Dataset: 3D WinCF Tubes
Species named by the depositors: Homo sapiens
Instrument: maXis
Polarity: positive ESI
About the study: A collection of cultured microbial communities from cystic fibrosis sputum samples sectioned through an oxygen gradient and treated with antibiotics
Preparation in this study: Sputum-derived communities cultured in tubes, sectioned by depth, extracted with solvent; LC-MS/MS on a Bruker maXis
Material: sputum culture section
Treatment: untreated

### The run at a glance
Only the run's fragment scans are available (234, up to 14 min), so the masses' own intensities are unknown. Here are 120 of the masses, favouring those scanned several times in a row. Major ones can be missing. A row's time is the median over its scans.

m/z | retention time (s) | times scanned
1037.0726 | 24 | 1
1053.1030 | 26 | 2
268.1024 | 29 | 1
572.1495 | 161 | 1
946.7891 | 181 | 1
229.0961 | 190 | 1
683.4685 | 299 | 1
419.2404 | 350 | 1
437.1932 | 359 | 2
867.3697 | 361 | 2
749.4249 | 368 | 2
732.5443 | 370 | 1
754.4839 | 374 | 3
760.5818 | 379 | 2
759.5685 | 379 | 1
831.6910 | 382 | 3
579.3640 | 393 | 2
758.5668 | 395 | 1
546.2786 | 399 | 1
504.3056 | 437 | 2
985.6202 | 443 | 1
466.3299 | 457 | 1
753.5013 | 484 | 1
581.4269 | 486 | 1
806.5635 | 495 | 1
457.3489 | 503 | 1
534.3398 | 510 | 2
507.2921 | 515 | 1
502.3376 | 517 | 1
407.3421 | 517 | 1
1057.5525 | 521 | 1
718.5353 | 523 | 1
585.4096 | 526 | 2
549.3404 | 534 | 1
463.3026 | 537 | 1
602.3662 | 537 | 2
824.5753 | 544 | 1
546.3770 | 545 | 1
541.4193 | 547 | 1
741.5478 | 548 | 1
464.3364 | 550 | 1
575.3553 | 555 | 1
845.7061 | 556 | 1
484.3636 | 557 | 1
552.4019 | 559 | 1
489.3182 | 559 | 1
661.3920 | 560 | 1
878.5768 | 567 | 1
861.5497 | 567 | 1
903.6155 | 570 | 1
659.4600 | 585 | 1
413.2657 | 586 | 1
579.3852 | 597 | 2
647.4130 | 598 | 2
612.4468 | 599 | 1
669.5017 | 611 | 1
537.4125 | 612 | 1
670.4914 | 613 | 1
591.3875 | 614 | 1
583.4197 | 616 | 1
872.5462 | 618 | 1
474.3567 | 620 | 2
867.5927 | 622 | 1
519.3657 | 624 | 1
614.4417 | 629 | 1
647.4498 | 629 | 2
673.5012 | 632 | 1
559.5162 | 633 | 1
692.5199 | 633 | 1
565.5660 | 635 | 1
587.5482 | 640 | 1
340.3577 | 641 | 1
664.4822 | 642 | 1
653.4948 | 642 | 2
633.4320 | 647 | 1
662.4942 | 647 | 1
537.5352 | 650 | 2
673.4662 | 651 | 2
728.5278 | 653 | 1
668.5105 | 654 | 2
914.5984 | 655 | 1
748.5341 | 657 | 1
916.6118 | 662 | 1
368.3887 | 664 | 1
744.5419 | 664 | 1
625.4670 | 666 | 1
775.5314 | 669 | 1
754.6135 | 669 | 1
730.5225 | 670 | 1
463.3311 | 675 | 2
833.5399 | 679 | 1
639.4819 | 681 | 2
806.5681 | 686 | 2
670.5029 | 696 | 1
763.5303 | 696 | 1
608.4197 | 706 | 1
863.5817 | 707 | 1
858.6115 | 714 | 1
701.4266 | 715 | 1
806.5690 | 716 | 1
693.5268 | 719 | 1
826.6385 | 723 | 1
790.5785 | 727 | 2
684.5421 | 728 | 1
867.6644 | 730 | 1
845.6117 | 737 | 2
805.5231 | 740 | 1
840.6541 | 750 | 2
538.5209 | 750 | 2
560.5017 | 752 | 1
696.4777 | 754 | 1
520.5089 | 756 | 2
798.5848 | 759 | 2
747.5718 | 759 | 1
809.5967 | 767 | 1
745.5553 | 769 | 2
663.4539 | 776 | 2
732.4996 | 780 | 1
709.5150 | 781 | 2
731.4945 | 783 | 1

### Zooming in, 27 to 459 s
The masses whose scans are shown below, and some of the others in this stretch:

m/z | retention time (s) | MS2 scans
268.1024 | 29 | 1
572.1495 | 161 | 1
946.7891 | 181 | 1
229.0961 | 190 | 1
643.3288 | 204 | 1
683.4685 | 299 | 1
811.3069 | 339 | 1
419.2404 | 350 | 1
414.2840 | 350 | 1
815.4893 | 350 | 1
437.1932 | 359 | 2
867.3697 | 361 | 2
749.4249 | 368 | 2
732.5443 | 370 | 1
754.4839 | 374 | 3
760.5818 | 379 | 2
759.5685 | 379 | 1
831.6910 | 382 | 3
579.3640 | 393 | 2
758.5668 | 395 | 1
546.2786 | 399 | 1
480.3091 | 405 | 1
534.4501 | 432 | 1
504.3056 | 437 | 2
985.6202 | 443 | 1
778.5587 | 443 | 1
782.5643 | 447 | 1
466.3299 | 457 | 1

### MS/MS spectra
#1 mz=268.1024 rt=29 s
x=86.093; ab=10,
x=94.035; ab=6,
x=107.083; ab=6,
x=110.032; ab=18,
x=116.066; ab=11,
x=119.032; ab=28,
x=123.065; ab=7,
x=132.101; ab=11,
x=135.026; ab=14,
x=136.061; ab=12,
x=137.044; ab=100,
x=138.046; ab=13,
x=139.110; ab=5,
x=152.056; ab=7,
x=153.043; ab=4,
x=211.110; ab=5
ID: Ion C10H14N5O4+, likely [M+H]+ of C10H13N5O4; structure open. (p = 0.76).
Peak assignments:
119.032 = C4H7O4+
123.065 = C4H11O4+
136.061 = C5H6N5+
137.044 = C5H5N4O+
152.056 = C5H6N5O+

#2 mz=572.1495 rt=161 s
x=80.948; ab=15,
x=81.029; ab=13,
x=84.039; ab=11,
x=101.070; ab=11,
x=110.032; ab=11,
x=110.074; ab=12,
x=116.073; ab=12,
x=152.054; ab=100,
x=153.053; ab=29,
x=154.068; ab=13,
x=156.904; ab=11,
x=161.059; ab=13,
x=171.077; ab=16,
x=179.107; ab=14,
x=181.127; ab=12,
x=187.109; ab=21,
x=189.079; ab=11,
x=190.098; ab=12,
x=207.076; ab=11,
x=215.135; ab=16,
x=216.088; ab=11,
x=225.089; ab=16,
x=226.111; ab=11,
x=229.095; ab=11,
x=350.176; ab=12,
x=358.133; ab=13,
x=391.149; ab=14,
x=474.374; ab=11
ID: Best ion formula, uncertain: C20H27N7O11P+. (p = 0.58).
Peak assignments:
101.070 = C4H9N2O+
152.054 = C4H10NO5+
179.107 = C11H15O2+
Candidates for C20H26N7O11P [M+H]+, with the chance of each:
21% Cc1cn(C2CC(OP(=O)(O)OCC3OC(n4cnc5c(=O)[nH]c(N)nc54)CC3O)C(CO)O2)c(=O)[nH]c1=O
8% Cc1cn(C2CC(CO)C(OP(=O)(O)OCC3OC(n4cnc5c(=O)[nH]c(N)nc54)CC3O)O2)c(=O)[nH]c1=O
7% Cc1c2n(c(=O)[nH]c1=O)COC(CO)(COP(=O)(O)OC1CC(n3cnc4c(=O)[nH]c(N)nc43)OC1CO)C2
4% Cc1cn(C2CC(O)C(COP(=O)(O)OC3CC(n4cnc5c(=O)[nH]c(N)nc54)OC3CO)O2)c(=O)[nH]c1=O
60% something else

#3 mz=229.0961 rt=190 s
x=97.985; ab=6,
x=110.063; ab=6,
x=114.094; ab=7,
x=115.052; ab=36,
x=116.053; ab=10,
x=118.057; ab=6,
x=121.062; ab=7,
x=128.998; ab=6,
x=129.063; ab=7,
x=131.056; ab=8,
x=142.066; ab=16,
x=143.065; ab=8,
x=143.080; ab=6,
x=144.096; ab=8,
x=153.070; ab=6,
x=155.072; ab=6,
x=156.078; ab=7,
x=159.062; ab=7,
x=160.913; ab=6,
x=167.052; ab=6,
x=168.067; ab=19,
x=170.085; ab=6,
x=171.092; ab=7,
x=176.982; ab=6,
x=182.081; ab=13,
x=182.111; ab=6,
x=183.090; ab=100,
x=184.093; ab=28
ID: Best ion formula, uncertain: C13H13N2O2+. (p = 0.57).
Peak assignments:
142.066 = C10H8N+ (loss of C3H5NO2)
153.070 = C12H9+ (loss of CH4N2O2)
171.092 = C11H11N2+ (loss of C2H2O2)
183.090 = C12H11N2+ (loss of CH2O2)
Candidates for C13H12N2O2 [M+H]+, with the chance of each:
5% 1,4,10,10a-tetrahydrophenazine-1-carboxylic acid, O=C(O)C1C=CCC2=Nc3ccccc3NC21
4% CC1=NC(C(=O)O)Cc2c1[nH]c1ccccc21
3% 1,4,5,10-tetrahydrophenazine-1-carboxylic acid, O=C(O)C1C=CCC2=C1Nc1ccccc1N2
88% something else

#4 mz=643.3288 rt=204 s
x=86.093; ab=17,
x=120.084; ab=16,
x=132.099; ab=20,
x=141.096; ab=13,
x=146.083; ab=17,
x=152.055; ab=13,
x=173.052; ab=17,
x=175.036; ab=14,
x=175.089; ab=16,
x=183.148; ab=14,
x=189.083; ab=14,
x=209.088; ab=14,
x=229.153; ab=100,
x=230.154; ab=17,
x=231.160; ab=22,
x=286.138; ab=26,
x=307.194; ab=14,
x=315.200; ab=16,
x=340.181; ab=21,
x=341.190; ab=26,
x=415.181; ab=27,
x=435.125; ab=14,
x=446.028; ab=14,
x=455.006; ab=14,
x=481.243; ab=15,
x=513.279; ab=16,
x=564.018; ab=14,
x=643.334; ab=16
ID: Ion C28H47N6O11+, likely [M+H]+ of C28H46N6O11; structure open. (p = 0.86). Likely class: Polypeptides. This scan alone may not settle the call.
Peak assignments:
183.148 = C10H19N2O+
209.088 = C5H13N4O5+
286.138 = C12H20N3O5+
307.194 = C12H27N4O5+
415.181 = C17H27N4O8+
643.334 = precursor

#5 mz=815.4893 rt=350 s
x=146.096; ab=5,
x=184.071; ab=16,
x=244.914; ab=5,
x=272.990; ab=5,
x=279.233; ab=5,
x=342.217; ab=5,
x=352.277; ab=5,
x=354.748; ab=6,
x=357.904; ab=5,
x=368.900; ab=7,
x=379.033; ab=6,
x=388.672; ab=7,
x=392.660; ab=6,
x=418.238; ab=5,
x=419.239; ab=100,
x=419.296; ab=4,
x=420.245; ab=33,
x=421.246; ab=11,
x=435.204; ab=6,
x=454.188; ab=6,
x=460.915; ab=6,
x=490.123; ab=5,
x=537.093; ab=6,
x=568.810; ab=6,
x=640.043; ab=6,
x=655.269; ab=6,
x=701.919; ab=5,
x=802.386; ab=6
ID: Best ion formula, uncertain: C44H72NaO12+. (p = 0.59).
Peak assignments:
279.233 = C18H31O2+

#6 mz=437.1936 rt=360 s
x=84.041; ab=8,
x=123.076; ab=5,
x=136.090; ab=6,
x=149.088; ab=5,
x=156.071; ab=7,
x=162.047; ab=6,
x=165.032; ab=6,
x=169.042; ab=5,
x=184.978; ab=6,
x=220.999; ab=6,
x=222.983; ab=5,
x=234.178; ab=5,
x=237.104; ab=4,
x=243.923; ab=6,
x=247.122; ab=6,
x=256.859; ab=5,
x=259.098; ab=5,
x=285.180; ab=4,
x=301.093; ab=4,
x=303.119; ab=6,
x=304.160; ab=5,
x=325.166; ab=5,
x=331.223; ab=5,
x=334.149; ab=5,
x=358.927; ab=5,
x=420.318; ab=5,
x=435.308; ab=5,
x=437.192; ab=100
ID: Best ion formula, uncertain: C24H30NaO6+. This scan alone may not settle the call.

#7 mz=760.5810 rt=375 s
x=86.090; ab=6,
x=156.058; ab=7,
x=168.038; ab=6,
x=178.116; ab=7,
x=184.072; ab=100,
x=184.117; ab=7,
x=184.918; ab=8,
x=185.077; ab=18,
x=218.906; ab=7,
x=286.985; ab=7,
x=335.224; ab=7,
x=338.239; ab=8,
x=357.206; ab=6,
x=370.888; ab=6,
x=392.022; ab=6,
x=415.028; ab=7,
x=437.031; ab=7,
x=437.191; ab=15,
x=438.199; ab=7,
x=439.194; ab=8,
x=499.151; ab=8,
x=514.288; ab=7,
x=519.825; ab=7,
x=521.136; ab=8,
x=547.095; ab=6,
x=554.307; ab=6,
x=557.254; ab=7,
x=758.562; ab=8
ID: Lipid: PC 34:1 (C42H82NO8P, [M+H]+).
Peak assignments:
357.206 = C22H29O4+

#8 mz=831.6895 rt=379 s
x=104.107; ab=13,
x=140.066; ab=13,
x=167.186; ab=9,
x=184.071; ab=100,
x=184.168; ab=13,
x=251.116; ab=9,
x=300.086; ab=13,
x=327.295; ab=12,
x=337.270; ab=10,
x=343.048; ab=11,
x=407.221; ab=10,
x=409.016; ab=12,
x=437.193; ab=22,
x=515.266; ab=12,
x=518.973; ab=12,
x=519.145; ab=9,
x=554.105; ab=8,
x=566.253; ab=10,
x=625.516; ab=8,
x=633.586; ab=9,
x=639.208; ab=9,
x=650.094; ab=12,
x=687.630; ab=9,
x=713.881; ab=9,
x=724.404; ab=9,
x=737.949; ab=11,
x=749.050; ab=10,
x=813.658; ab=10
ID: Best ion formula, uncertain: C47H96N2O7P+. This scan alone may not settle the call.

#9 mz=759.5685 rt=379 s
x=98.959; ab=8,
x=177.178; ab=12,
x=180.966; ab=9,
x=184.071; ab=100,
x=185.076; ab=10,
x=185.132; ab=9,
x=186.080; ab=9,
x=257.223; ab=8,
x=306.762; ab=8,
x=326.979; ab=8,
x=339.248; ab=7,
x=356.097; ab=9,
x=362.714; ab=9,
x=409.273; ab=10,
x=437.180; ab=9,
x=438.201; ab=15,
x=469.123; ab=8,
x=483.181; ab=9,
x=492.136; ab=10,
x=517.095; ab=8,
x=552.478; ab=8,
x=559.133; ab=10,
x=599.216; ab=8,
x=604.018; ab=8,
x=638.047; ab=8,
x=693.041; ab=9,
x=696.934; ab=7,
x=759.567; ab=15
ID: Tentatively the lipid PC 34:2 (C42H80NO8P, [M+H]+). What was isolated is the M+1 isotope of that ion. (p = 0.56)

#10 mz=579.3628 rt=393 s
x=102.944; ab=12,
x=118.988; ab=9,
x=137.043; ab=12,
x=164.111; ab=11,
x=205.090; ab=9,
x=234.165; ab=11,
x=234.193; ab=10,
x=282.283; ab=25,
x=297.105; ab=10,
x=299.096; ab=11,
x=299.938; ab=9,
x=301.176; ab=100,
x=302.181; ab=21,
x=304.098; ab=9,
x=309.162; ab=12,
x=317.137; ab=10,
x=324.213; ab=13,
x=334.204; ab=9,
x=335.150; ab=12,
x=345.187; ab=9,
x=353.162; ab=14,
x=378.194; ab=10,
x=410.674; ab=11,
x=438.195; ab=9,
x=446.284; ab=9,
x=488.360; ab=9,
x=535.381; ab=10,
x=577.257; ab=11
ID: The ion is C34H52NaO6+. This scan alone may not settle the call.

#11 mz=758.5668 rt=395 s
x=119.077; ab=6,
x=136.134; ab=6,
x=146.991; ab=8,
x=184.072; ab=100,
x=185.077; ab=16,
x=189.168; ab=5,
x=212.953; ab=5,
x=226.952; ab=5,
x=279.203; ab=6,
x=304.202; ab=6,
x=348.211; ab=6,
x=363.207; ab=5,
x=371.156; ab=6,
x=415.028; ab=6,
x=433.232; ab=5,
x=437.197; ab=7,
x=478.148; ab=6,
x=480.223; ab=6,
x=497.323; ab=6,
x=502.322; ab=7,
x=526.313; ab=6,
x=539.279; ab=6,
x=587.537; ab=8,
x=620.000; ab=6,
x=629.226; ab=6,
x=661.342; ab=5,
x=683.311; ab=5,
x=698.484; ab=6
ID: Level 3: PC 34:2 | C42H80NO8P | [M+H]+.
Peak assignments:
304.202 = C15H31NO3P+
433.232 = C21H38O7P+
497.323 = C24H50O8P+
587.537 = C39H71O3+

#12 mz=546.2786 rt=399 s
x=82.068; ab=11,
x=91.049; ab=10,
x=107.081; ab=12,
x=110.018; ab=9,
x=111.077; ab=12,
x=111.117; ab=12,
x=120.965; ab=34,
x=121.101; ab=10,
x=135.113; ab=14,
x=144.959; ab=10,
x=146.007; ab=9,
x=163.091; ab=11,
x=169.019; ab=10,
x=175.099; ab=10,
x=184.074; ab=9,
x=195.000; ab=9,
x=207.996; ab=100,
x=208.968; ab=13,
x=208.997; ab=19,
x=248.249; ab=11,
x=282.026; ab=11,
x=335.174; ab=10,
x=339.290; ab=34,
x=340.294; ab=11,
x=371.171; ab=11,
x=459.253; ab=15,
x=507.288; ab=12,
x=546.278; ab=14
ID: Likely the lipid LPS 18:1 (C24H46NO9P, [M+Na]+). This scan alone may not settle the call. (p = 0.73).
Peak assignments:
111.077 = C5H12NaO+
111.117 = C8H15+
121.101 = C9H13+
335.174 = C17H29NaO3P+
339.290 = C21H39O3+
546.278 = precursor

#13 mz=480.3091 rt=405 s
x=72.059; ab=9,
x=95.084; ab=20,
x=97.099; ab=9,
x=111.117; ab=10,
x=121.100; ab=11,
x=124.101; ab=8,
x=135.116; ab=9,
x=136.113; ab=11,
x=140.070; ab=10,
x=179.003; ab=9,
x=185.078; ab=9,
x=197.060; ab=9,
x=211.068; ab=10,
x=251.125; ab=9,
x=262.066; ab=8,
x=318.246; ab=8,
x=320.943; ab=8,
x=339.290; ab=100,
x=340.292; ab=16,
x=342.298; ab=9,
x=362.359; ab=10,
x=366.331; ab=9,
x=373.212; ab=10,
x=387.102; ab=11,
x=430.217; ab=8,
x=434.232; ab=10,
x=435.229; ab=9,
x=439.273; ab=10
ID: Lipid: LPE 18:1 (C23H46NO7P, [M+H]+).
Peak assignments:
95.084 = C7H11+
111.117 = C8H15+
121.100 = C9H13+
135.116 = C10H15+
140.070 = C7H10NO2+
197.060 = C13H9O2+
251.125 = C14H19O4+
339.290 = C21H39O3+
342.298 = C20H40NO3+

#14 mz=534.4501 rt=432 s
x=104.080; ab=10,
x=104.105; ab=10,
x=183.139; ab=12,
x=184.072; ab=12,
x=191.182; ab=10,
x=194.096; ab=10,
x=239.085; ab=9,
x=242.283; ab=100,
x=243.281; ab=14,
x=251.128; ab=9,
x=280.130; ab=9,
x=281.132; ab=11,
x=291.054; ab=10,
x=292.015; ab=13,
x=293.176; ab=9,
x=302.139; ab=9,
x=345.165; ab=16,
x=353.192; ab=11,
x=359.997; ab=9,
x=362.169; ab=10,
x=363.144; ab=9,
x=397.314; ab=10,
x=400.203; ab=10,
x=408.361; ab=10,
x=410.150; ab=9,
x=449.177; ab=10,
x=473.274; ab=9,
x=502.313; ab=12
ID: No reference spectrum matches. Formula candidates: C33H60NO4+ 0.40. Small ions: 104.080 C3H10N3O+.

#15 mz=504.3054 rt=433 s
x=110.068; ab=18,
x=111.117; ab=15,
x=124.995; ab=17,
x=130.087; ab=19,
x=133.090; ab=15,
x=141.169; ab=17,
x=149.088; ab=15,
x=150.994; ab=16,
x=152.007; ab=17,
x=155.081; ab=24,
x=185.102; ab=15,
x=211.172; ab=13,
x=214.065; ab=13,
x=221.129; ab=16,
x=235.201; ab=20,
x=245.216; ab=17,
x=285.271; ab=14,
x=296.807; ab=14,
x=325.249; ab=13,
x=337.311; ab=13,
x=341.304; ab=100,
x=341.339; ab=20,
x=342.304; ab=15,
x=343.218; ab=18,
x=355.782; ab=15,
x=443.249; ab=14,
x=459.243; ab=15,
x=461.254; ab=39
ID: Tentatively the lipid LPE 18:0 (C23H48NO7P, [M+Na]+). This scan alone may not settle the call. (p = 0.53).
Peak assignments:
111.117 = C8H15+
130.087 = C6H12NO2+
152.007 = CH8NNaO4P+
235.201 = C14H28NaO+
337.311 = C22H41O2+
341.304 = C21H41O3+
341.339 = C22H45O2+
443.249 = C21H41NaO6P+ (loss of C2H7NO)
459.243 = C21H41NaO7P+ (loss of C2H7N)

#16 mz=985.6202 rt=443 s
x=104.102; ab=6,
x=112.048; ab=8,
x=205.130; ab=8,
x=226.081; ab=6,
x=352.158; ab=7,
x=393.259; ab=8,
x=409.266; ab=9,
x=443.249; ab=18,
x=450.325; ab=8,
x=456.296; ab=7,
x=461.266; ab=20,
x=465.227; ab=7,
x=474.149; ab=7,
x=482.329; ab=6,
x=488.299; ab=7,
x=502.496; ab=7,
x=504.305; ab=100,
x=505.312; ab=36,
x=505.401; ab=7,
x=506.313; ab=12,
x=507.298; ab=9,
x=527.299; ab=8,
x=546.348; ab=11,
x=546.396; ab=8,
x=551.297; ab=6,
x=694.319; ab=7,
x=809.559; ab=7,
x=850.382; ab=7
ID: Best ion formula, uncertain: C46H96N2NaO14P2+. This scan alone may not settle the call. (p = 0.69)

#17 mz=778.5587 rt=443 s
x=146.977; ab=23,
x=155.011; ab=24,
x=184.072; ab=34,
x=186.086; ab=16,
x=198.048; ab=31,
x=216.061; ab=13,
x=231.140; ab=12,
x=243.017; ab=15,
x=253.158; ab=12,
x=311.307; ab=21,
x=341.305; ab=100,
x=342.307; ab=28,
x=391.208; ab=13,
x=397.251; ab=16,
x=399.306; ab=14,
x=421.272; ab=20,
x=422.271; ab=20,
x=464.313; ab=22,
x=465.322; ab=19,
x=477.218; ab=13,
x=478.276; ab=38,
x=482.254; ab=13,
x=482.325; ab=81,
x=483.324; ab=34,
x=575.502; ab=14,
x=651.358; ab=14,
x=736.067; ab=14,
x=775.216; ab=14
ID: Best ion formula, uncertain: C41H81NO10P+. (p = 0.83). Likely class: Glycerophospholipids.
Peak assignments:
155.011 = C3H8O5P+
216.061 = C5H15NO6P+
253.158 = C18H21O+
341.305 = C21H41O3+
464.313 = C23H47NO6P+
478.276 = C19H45NO10P+
482.325 = C23H49NO7P+
575.502 = C37H67O4+

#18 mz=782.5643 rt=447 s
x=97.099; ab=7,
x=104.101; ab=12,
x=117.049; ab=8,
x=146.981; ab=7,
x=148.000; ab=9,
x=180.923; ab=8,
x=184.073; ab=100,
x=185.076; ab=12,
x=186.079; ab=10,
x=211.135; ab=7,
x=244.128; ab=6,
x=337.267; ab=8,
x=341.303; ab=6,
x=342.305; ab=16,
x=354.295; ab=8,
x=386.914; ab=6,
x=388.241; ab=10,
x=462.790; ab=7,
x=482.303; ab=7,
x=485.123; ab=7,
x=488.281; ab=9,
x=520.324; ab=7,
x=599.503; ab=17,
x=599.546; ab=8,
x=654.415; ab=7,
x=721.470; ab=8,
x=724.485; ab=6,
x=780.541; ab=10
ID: Ion C44H81NO8P+, likely [M+H]+ of C44H80NO8P; structure open. (p = 0.75). Likely class: Glycerophospholipids.
Peak assignments:
244.128 = C8H23NO5P+
341.303 = C21H41O3+
482.303 = C26H45NO5P+
599.503 = C39H67O4+
654.415 = C35H61NO8P+
724.485 = C40H71NO8P+ (loss of C4H10)

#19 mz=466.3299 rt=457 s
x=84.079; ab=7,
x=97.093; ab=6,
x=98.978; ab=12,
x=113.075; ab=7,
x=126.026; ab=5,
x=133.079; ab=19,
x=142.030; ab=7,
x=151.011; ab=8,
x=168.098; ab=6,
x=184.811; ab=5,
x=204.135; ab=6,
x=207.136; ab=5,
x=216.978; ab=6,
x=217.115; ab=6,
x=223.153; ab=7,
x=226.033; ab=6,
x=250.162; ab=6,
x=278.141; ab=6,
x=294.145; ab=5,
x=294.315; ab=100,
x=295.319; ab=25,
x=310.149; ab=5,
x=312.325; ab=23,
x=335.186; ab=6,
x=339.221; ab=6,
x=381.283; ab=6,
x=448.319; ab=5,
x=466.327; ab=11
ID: Tentatively the lipid LPE O-18:1 (C23H48NO6P, [M+H]+). (p = 0.58).
Peak assignments:
207.136 = C13H19O2+
294.145 = C12H25NO5P+
294.315 = C20H40N+
312.325 = C20H42NO+
448.319 = C23H47NO5P+ (loss of H2O)
466.327 = precursor

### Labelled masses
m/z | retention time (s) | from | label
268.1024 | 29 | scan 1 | probably C10H13N5O4 [M+H]+
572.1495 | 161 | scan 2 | tentatively C20H27N7O11P+
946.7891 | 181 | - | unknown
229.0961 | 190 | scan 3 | tentatively C13H13N2O2+
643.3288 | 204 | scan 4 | probably C28H46N6O11 [M+H]+
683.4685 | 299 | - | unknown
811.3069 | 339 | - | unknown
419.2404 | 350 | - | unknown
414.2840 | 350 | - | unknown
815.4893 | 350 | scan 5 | tentatively C44H72NaO12+
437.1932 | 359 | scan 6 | tentatively C24H30NaO6+
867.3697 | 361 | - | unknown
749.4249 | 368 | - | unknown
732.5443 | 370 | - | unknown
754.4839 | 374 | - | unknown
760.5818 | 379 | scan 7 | PC 34:1, C42H82NO8P [M+H]+
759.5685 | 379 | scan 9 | perhaps an isotope peak of C42H81NO8P+
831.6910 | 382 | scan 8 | tentatively C47H96N2O7P+
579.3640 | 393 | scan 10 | probably C34H52NaO6+
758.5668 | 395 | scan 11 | PC 34:2, C42H80NO8P [M+H]+
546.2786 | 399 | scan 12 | likely LPS 18:1, C24H46NO9P [M+Na]+
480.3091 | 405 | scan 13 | LPE 18:1, C23H46NO7P [M+H]+
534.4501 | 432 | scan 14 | unknown
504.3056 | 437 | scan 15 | tentatively LPE 18:0, C23H48NO7P [M+Na]+
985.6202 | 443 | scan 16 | tentatively C46H96N2NaO14P2+
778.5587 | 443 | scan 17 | tentatively C41H81NO10P+
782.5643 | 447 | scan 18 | probably C44H80NO8P [M+H]+
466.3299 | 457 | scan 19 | tentatively LPE O-18:1, C23H48NO6P [M+H]+